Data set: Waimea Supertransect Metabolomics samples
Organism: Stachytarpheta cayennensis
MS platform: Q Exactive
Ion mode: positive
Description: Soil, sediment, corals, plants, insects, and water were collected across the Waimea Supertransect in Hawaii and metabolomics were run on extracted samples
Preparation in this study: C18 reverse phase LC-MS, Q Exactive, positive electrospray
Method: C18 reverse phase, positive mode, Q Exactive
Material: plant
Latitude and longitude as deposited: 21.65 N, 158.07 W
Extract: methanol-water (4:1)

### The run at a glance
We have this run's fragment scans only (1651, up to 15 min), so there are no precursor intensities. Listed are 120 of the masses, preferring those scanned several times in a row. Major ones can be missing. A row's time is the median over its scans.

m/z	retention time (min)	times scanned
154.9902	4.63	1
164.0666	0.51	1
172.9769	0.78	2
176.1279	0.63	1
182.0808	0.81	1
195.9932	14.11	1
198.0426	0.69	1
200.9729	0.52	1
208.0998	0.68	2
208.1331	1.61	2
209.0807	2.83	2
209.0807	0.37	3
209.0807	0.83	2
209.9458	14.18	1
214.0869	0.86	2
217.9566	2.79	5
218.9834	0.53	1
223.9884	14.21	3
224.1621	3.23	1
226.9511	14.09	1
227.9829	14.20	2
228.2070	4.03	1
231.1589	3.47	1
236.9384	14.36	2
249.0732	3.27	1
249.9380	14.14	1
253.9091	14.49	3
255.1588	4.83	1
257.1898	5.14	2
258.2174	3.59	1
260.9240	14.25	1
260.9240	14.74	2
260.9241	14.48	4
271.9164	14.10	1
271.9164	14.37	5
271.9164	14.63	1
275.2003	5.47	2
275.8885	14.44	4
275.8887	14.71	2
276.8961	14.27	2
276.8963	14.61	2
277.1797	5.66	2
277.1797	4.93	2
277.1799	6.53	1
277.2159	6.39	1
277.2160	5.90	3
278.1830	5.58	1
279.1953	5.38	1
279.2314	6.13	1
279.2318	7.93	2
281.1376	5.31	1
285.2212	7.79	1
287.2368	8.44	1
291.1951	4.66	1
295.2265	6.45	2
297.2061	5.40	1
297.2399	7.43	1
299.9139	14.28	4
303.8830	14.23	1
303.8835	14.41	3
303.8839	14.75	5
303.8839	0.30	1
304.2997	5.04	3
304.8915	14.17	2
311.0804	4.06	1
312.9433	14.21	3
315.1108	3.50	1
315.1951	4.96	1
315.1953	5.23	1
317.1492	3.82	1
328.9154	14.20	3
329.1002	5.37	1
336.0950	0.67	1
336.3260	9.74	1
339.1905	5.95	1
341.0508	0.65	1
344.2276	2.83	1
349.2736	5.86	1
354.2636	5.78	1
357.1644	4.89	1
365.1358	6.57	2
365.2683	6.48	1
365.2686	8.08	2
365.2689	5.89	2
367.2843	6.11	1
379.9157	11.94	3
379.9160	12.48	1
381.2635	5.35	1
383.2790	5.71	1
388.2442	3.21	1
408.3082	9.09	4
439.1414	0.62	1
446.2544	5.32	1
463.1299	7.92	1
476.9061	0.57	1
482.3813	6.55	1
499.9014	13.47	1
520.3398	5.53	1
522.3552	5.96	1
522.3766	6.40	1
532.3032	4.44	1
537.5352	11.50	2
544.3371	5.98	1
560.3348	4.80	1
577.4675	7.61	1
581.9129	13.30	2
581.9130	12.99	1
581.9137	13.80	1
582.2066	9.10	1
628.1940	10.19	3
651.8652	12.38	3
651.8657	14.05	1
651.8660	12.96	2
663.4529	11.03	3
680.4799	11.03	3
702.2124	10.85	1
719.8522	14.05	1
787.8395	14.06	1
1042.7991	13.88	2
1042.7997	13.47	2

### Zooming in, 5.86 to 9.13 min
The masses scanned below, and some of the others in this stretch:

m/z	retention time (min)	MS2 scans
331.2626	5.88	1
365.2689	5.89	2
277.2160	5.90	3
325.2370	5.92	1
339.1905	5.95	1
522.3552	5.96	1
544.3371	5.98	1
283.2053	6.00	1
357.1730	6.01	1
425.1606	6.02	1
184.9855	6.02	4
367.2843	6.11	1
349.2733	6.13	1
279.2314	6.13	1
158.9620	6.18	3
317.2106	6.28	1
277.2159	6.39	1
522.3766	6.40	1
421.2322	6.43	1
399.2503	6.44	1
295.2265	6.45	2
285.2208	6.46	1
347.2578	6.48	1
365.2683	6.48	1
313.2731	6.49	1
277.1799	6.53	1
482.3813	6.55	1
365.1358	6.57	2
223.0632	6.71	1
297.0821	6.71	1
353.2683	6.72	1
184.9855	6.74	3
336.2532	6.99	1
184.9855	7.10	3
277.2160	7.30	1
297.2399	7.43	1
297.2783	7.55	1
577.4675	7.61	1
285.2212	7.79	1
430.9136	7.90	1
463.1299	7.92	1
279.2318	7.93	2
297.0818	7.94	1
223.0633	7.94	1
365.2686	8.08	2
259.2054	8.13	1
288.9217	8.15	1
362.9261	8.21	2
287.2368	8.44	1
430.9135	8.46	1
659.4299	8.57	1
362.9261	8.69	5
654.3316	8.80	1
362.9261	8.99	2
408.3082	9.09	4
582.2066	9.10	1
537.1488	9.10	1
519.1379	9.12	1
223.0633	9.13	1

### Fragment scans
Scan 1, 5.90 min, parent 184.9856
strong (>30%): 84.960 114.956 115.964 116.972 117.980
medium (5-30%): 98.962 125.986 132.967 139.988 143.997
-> Likely inorganic or metal-containing ion.

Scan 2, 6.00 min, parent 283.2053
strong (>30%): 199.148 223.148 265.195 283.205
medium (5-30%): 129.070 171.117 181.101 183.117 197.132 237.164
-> Composition C20H27O+; not identified further.
Assigned peaks: 283.205: C20H27O+ precursor; 265.195: C20H25+ (H2O lost); 237.164: C18H21+ (C2H6O lost); 223.148: C17H19+ (C3H8O lost); 199.148: C15H19+ (C5H8O lost); 197.132: C15H17+ (C5H10O lost); 183.117: C14H15+; 181.101: C14H13+; 171.117: C13H15+; 129.070: C10H9+

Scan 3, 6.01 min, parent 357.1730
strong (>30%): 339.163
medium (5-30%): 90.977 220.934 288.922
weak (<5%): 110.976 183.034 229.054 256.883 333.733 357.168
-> Mass differences fit H2O to 339.163. Tentative formulas, best first: C18H29O5S+, score 0.18; C21H26ClN2O+, score 0.13.

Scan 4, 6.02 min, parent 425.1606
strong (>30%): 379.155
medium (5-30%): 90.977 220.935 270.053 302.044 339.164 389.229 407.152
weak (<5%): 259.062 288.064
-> Mass differences fit CH2O2 to 379.155. Tentative formulas, best first: C25H21N4O3+, score 0.64. The first would be C25H20N4O3 as [M+H]+. Assuming C25H21N4O3+: assigned ions: 407.152 C25H19N4O2+, 379.155 C24H19N4O+.

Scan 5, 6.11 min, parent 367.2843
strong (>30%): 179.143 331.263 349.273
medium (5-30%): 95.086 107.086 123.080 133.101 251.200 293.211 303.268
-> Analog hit: FA 18:2;O | [M+H]+ | delta +70.0419 | +C4H6O. That gives C22H38O4 ([M+H]+). The link is tentative.
Assigned peaks: 349.273: C22H37O3+ (H2O lost); 331.263: C22H35O2+ (2 H2O lost); 303.268: C21H35O+ (CH2O2 + H2O lost); 293.211: C18H29O3+ (C4H10O lost); 251.200: C16H27O2+; 179.143: C12H19O+; 133.101: C10H13+; 107.086: C8H11+; 95.086: C7H11+

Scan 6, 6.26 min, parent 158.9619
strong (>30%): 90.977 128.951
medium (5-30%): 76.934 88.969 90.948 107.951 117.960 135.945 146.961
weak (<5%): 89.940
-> Likely salt cluster ion.

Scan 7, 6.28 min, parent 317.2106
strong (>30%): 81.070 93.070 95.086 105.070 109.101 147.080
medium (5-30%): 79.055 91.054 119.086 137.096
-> Tentatively the lipid FA 20:6;O (C20H28O3, [M+H]+).
Assigned peaks: 147.080: C10H11O+; 137.096: C9H13O+; 119.086: C9H11+; 109.101: C8H13+; 105.070: C8H9+; 95.086: C7H11+; 93.070: C7H9+; 91.054: C7H7+; 81.070: C6H9+; 79.055: C6H7+

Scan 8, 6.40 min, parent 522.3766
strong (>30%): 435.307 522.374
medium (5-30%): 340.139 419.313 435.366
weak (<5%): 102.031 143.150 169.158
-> Ion formula probably C28H53NNaO6+. This scan alone may not settle the call.

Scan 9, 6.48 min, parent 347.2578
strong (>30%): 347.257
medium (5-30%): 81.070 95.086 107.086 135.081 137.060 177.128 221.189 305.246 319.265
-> Composition C22H35O3+; not identified further.
Possible structures for C22H34O3 [M+H]+ (probability): 10% CCCC=Cc1oc(C=CCCCCCCCCC(=O)O)c(C)c1C (in silico); 90% not listed
Assigned peaks: 347.257: C22H35O3+ precursor; 319.265: C21H35O2+ (CO lost); 221.189: C15H25O+; 177.128: C12H17O+; 137.060: C8H9O2+; 135.081: C9H11O+; 107.086: C8H11+; 95.086: C7H11+; 81.070: C6H9+

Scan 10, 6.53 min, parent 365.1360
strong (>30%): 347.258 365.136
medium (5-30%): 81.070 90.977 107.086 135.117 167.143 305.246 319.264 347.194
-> Composition C20H22NaO5+; not identified further. Another ion of the same compound would help confirm this.

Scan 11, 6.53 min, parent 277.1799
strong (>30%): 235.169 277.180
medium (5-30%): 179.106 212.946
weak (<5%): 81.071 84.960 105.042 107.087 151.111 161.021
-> Ion C17H25O3+, likely [M+H]+ of C17H24O3; structure open.
Possible structures for C17H24O3 [M+H]+ (probability): 9% (3,6-ditert-butyl-2-formylphenyl) acetate, CC(=O)Oc1c(C(C)(C)C)ccc(C(C)(C)C)c1C=O; 4% (2,6-ditert-butyl-4-formylphenyl) acetate, CC(=O)Oc1c(C(C)(C)C)cc(C=O)cc1C(C)(C)C; 3% CC(=O)OC=C1C=C(C(C)(C)C)C(=O)C(C(C)(C)C)=C1; 84% not listed
Assigned peaks: 277.180: C17H25O3+ precursor; 235.169: C15H23O2+ (C2H2O lost); 179.106: C11H15O2+ (C6H10O lost)

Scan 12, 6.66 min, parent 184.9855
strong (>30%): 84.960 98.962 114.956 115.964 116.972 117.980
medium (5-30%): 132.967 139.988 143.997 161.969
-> Likely inorganic or metal-containing ion.

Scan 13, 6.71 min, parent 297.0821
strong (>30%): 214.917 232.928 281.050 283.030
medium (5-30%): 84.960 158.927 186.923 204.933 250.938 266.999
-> Likely iron adduct ion: FeC10H25O4S+.

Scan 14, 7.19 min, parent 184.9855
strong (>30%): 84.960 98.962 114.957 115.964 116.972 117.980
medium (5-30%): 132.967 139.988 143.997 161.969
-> Likely inorganic or metal-containing ion.

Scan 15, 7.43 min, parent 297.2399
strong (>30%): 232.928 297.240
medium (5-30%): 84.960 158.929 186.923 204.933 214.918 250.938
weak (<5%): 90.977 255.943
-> Likely inorganic or metal-containing ion.

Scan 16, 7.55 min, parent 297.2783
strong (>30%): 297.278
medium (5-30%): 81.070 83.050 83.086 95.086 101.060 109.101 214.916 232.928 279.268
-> Composition C19H37O2+; not identified further.
Assigned peaks: 297.278: C19H37O2+ precursor; 279.268: C19H35O+ (H2O lost); 109.101: C8H13+; 101.060: C5H9O2+; 95.086: C7H11+; 83.086: C6H11+; 83.050: C5H7O+; 81.070: C6H9+

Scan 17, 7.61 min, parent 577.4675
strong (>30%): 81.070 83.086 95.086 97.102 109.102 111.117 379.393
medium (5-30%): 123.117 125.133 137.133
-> [M+H]+ of C32H64O8; probably CC(O)CCCCCCCCCCCCCCCCCCCCCC(O)CCOC1OC(CO)C(O)C(O)C1O or a near isomer. Class: Fatty Acyls.
Assigned peaks: 379.393: C26H51O+; 137.133: C10H17+; 125.133: C9H17+; 123.117: C9H15+; 111.117: C8H15+; 109.102: C8H13+; 97.102: C7H13+; 95.086: C7H11+; 83.086: C6H11+; 81.070: C6H9+

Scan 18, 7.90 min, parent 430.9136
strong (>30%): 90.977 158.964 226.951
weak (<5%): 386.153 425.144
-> Likely salt cluster ion.

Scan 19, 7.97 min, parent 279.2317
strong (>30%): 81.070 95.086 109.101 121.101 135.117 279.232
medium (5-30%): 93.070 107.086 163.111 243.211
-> Likely the lipid FA 18:3 (C18H30O2, [M+H]+).
Assigned peaks: 279.232: C18H31O2+ precursor; 243.211: C18H27+ (2 H2O lost); 163.111: C11H15O+; 135.117: C10H15+; 121.101: C9H13+; 109.101: C8H13+; 107.086: C8H11+; 95.086: C7H11+; 93.070: C7H9+; 81.070: C6H9+

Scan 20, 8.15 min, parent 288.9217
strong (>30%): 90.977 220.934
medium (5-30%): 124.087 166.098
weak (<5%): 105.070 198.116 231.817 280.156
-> Likely inorganic or metal-containing ion.

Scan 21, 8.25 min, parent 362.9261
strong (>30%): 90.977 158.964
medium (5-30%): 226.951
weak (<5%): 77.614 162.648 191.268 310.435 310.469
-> Likely salt cluster ion.

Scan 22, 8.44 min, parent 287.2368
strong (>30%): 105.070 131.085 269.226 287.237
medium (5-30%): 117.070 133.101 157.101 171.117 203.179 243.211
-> Composition C20H31O+; not identified further.
Assigned peaks: 287.237: C20H31O+ precursor; 269.226: C20H29+ (H2O lost); 243.211: C18H27+ (C2H4O lost); 203.179: C15H23+ (C5H8O lost); 171.117: C13H15+; 157.101: C12H13+; 133.101: C10H13+; 131.085: C10H11+; 117.070: C9H9+; 105.070: C8H9+

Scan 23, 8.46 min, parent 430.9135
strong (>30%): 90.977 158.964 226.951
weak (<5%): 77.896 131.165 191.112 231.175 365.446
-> Likely salt cluster ion.

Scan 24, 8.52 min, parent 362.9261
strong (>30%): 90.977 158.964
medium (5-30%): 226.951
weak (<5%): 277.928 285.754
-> Likely salt cluster ion.

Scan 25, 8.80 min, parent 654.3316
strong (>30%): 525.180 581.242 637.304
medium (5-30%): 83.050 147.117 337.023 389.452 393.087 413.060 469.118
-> [M+NH4]+ of C33H50O8P2; best candidate, uncertain: CC(C)(C)c1ccc(OP2(=O)OCC3(CO2)COP(=O)(Oc2ccc(C(C)(C)C)cc2C(C)(C)C)OC3)c(C(C)(C)C)c1. Class: Organic phosphoric acids and derivatives.
Possible structures for C33H50O8P2 [M+NH4]+ (probability): 66% CC(C)(C)c1ccc(OP2(=O)OCC3(CO2)COP(=O)(Oc2ccc(C(C)(C)C)cc2C(C)(C)C)OC3)c(C(C)(C)C)c1; 34% not listed
Assigned peaks: 581.242: C29H43O8P2+ (C4H11N lost); 525.180: C25H35O8P2+; 469.118: C21H27O8P2+; 393.087: C15H23O8P2+; 147.117: C11H15+; 83.050: C5H7O+

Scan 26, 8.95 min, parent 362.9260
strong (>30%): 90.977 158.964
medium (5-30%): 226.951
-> Likely salt cluster ion.

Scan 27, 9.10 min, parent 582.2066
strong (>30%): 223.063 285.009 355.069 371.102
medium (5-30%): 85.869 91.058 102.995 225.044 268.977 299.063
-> Likely siloxane background ion.

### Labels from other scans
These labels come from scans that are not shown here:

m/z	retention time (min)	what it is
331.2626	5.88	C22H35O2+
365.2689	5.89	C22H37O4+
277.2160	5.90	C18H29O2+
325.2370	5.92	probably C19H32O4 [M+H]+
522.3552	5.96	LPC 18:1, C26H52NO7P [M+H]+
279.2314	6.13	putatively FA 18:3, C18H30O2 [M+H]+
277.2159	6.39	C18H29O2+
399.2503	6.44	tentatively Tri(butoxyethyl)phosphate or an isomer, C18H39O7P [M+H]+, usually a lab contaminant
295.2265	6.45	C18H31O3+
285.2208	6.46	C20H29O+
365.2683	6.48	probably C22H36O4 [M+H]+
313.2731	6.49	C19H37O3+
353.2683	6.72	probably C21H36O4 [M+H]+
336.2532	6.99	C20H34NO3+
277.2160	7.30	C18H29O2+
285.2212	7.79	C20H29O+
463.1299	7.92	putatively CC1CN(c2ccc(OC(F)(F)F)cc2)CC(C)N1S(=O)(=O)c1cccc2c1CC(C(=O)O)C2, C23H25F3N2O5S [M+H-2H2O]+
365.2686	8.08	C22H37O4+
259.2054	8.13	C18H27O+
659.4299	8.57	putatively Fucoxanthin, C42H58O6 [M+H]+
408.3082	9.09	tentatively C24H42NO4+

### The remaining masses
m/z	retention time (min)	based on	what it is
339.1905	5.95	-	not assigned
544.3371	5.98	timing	probably [M+Na]+ of the molecule that gives 522.3552 (LPC 18:1)
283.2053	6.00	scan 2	C20H27O+
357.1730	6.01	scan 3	not assigned
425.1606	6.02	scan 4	not assigned
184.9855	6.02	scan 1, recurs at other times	probably an inorganic or metal-containing ion (perhaps background, or a peak's tail)
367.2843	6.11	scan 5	probably C22H38O4 [M+H]+
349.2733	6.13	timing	probably [M+H-H2O]+ of the molecule that gives 367.2843 (C22H38O4)
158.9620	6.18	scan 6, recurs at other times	probably a salt cluster ion (perhaps background, or a peak's tail)
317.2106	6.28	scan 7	tentatively FA 20:6;O, C20H28O3 [M+H]+
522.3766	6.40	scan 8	tentatively C28H53NNaO6+
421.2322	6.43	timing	probably [M+Na]+ of the molecule that gives 399.2503 (tentatively Tri(butoxyethyl)phosphate or an isomer), usually a lab contaminant
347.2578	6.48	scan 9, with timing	probably [M+H-H2O]+ of the molecule that gives 365.2683 (C22H36O4)
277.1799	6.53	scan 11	probably C17H24O3 [M+H]+
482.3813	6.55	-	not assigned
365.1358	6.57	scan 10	probably C20H22NaO5+
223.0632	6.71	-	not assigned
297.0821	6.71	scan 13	probably an iron adduct ion
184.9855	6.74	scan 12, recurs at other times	probably an inorganic or metal-containing ion (perhaps background, or a peak's tail)
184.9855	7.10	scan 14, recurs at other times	probably an inorganic or metal-containing ion (perhaps background, or a peak's tail)
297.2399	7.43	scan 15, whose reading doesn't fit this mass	not assigned
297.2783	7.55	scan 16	C19H37O2+
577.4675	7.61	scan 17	likely CC(O)CCCCCCCCCCCCCCCCCCCCCC(O)CCOC1OC(CO)C(O)C(O)C1O or an isomer, C32H64O8 [M+H]+
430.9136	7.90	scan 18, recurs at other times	probably a salt cluster ion (perhaps background, or a peak's tail)
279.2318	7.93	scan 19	likely FA 18:3, C18H30O2 [M+H]+
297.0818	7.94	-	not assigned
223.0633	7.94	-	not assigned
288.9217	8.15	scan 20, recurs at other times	probably an inorganic or metal-containing ion (perhaps background, or a peak's tail)
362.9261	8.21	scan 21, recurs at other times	probably a salt cluster ion (perhaps background, or a peak's tail)
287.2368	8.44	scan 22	C20H31O+
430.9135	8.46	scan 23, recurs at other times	probably a salt cluster ion (perhaps background, or a peak's tail)
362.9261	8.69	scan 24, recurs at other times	probably a salt cluster ion (perhaps background, or a peak's tail)
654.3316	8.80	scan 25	tentatively CC(C)(C)c1ccc(OP2(=O)OCC3(CO2)COP(=O)(Oc2ccc(C(C)(C)C)cc2C(C)(C)C)OC3)c(C(C)(C)C)c1, C33H50O8P2 [M+NH4]+, usually a lab contaminant
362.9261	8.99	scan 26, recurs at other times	probably a salt cluster ion (perhaps background, or a peak's tail)
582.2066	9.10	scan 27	probably a siloxane background ion
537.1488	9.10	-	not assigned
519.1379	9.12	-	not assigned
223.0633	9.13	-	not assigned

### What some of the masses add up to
- At 5.96 min, 2 masses probably come from one molecule, LPC 18:1 (C26H52NO7P): 522.3552 [M+H]+ and 544.3371 [M+Na]+.
- At 6.11 min, 2 masses probably come from one molecule, C22H38O4: 367.2843 [M+H]+ and 349.2733 [M+H-H2O]+.
- At 6.44 min, 2 masses probably come from one molecule, tentatively Tri(butoxyethyl)phosphate or an isomer (C18H39O7P), usually a lab contaminant: 399.2503 [M+H]+ and 421.2322 [M+Na]+.
- At 6.48 min, 2 masses probably come from one molecule, C22H36O4: 365.2683 [M+H]+ and 347.2578 [M+H-H2O]+.